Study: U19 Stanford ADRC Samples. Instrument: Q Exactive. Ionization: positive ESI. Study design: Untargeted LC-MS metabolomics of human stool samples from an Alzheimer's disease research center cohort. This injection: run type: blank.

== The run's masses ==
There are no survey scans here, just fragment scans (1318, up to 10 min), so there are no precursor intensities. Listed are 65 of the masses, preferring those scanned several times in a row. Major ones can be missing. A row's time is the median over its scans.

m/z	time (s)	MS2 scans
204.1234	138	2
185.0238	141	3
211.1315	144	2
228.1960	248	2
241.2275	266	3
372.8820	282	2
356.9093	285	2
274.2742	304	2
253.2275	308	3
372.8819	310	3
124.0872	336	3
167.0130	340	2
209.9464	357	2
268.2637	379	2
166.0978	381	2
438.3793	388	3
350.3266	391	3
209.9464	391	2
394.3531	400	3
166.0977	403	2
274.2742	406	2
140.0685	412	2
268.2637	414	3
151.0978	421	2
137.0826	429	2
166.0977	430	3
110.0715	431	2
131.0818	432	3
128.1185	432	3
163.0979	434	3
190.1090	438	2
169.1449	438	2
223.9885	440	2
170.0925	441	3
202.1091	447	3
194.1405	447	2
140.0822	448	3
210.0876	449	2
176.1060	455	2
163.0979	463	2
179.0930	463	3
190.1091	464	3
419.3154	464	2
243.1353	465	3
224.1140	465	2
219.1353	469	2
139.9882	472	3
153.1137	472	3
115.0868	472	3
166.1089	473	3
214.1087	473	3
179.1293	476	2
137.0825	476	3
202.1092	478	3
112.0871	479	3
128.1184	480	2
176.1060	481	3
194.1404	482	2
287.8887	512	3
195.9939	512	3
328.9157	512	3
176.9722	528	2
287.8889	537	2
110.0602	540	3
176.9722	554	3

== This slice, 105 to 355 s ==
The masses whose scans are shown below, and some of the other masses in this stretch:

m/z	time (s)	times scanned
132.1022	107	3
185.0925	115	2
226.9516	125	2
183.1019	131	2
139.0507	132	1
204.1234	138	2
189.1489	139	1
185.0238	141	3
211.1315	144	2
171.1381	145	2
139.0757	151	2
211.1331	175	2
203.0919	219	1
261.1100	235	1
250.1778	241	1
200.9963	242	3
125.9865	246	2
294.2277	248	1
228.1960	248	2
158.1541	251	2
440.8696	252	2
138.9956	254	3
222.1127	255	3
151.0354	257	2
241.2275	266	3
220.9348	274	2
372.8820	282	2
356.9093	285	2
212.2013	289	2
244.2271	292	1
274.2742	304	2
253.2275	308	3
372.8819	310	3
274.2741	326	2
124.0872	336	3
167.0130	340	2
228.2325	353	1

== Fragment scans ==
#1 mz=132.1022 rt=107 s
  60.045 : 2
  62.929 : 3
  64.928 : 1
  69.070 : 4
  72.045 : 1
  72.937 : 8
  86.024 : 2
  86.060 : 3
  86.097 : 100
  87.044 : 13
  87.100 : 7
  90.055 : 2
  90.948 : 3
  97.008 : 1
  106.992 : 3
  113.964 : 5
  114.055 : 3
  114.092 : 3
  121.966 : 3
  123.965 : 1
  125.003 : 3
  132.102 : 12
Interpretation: Tentatively Isoleucine, CCC(C)C(N)C(=O)O or a related isomer (C6H13NO2, [M+H]+). (p = 0.59). Class: Carboxylic acids and derivatives.
Peaks:
132.102 C6H14NO2+ (precursor)
87.044 C4H7O2+ loss of C2H7N
86.097 C5H12N+ loss of CH2O2
69.070 C5H9+ loss of CH5NO2

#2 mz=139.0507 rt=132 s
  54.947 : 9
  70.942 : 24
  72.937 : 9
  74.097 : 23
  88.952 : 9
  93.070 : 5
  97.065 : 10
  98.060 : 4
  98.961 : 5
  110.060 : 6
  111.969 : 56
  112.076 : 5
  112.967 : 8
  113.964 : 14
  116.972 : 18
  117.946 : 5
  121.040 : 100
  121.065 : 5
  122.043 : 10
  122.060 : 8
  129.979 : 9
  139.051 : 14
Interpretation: C6H7N2O2+; most likely C6H6N2O2 as [M+H]+. No structure assigned. Much of the strong signal is not assigned to this ion.

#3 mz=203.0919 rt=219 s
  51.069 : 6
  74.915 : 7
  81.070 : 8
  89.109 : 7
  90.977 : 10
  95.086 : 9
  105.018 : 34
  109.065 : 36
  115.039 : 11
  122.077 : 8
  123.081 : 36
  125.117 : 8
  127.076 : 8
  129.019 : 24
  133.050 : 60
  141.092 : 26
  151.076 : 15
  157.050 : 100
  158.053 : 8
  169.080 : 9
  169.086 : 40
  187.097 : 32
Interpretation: Tentative composition C9H15O5+. (p = 0.54).
Peaks:
157.050 C7H9O4+ loss of C2H6O
141.092 C8H13O2+ loss of CH2O3
133.050 C5H9O4+ loss of C4H6O
129.019 C5H5O4+ loss of C4H10O
127.076 C7H11O2+ loss of C2H4O3
123.081 C8H11O+ loss of CH4O4
115.039 C5H7O3+ loss of C4H8O2
109.065 C7H9O+ loss of C2H6O4
105.018 C3H5O4+ loss of C6H10O
95.086 C7H11+
81.070 C6H9+

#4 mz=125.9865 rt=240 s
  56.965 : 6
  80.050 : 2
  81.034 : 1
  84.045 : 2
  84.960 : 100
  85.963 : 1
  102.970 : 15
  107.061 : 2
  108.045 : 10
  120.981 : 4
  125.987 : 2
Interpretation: Probably not a sample metabolite as such: calcium adduct ion, CaC3H4NO2+. (p = 0.65)

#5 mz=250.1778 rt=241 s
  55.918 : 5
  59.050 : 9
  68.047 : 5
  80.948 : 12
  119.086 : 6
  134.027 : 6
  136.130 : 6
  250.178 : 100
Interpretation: Composition C13H25NNaO2+; not identified further. Another ion of the same compound would help confirm this.

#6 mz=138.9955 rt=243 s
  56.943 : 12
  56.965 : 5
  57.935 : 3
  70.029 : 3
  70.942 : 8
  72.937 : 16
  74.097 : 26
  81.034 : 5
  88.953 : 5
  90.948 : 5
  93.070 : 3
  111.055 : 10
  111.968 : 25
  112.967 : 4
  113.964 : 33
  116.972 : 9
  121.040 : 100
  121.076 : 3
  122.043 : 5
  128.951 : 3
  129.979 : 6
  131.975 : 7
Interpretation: Reads as inorganic or metal-containing ion. (p = 0.80)

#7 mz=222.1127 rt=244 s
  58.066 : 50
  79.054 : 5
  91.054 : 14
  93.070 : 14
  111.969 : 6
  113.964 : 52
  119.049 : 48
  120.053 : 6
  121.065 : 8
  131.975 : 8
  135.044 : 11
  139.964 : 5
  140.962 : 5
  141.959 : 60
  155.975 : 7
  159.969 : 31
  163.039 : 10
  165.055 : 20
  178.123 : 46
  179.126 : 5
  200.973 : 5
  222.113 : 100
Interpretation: Tentative composition C12H16NO3+. (p = 0.85).
Peaks:
222.113 C12H16NO3+ (precursor)
178.123 C11H16NO+ loss of CO2
165.055 C9H9O3+ loss of C3H7N
163.039 C9H7O3+ loss of C3H9N
135.044 C8H7O2+ loss of C4H9NO
121.065 C8H9O+
119.049 C8H7O+
93.070 C7H9+
91.054 C7H7+
79.054 C6H7+
58.066 C3H8N+

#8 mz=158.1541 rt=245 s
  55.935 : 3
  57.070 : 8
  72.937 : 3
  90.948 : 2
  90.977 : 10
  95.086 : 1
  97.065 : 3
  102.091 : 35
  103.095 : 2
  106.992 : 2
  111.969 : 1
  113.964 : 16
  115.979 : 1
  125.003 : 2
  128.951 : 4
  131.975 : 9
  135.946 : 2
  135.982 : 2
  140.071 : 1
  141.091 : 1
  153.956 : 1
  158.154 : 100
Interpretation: C9H20NO+; most likely C9H19NO as [M+H]+. No structure assigned. A better scan would help confirm this. (p = 0.91).
Peaks:
158.154 C9H20NO+ (precursor)
102.091 C5H12NO+ loss of C4H8
57.070 C4H9+

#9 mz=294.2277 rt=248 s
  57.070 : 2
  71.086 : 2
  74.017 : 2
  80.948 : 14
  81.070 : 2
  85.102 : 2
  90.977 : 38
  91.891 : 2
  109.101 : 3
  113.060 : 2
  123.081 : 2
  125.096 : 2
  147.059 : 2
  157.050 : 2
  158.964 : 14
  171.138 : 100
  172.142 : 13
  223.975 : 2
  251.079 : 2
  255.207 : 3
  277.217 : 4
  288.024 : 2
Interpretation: Composition C14H32NO5+; not identified further. Much of the strong signal is not assigned to this ion.

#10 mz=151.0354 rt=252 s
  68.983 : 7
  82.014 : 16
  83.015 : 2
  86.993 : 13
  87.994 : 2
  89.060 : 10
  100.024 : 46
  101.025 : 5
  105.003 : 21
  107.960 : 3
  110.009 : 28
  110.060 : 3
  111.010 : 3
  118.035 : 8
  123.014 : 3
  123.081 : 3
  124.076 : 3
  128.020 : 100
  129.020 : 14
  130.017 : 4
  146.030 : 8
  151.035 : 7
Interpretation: Probably not a sample metabolite as such: magnesium adduct ion, MgC5H7N2O2+. (p = 0.79)

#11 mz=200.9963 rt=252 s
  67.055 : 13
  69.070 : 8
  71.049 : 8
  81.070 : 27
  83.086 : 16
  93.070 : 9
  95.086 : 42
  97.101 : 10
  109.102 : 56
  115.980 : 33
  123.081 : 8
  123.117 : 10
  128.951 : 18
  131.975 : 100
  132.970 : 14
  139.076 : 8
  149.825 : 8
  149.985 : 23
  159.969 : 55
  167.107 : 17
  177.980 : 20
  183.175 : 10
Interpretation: Probably not a sample metabolite as such: iron adduct ion, FeC5H9N2O3+. (p = 0.95)

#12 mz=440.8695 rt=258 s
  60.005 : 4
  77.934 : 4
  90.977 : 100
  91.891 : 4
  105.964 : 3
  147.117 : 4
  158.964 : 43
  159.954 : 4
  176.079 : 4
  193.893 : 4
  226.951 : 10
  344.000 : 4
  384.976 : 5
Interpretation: Reads as inorganic or metal-containing ion. (p = 0.80)

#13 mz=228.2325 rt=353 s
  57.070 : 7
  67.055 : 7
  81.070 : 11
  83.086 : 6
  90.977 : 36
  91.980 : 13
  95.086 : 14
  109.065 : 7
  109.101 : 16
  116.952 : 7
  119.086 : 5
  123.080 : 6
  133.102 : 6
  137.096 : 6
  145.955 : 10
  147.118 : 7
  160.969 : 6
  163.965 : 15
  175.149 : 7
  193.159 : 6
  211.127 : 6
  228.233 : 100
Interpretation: Tentative composition C14H30NO+.

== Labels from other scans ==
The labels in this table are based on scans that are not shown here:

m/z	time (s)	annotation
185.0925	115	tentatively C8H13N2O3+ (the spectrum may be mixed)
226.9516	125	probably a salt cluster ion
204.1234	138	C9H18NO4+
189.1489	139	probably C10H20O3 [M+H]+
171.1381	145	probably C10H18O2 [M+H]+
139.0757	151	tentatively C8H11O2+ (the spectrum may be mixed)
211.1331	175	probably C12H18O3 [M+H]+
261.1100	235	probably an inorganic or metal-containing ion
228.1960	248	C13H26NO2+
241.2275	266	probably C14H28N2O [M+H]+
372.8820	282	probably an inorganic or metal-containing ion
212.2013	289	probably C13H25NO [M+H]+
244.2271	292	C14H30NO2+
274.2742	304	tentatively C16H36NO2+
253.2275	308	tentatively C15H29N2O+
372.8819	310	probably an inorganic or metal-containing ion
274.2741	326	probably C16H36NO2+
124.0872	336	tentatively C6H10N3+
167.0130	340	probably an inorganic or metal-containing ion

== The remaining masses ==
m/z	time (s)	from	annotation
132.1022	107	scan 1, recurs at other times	tentatively Isoleucine or an isomer, C6H13NO2 [M+H]+ (perhaps background, or a peak's tail)
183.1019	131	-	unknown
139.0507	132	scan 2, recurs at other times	probably C6H6N2O2 [M+H]+ (the spectrum may be mixed) (perhaps background, or a peak's tail)
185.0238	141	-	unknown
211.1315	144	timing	probably [M+Na]+ of the molecule that gives 189.1489 (C10H20O3)
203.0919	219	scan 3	tentatively C9H15O5+
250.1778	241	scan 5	probably C13H25NNaO2+
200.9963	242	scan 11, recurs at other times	probably an iron adduct ion (perhaps background, or a peak's tail)
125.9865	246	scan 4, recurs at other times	probably a calcium adduct ion (perhaps background, or a peak's tail)
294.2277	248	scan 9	probably C14H32NO5+ (the spectrum may be mixed)
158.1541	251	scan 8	probably C9H19NO [M+H]+
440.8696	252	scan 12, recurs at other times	probably an inorganic or metal-containing ion (perhaps background, or a peak's tail)
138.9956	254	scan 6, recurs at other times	probably an inorganic or metal-containing ion (perhaps background, or a peak's tail)
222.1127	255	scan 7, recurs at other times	tentatively C12H16NO3+ (perhaps background, or a peak's tail)
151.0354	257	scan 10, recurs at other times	probably a magnesium adduct ion (perhaps background, or a peak's tail)
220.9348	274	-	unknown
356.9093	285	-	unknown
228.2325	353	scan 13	tentatively C14H30NO+

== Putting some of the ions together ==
- At 139 s, 2 masses probably come from one molecule, C10H20O3: 189.1489 [M+H]+ and 211.1315 [M+Na]+.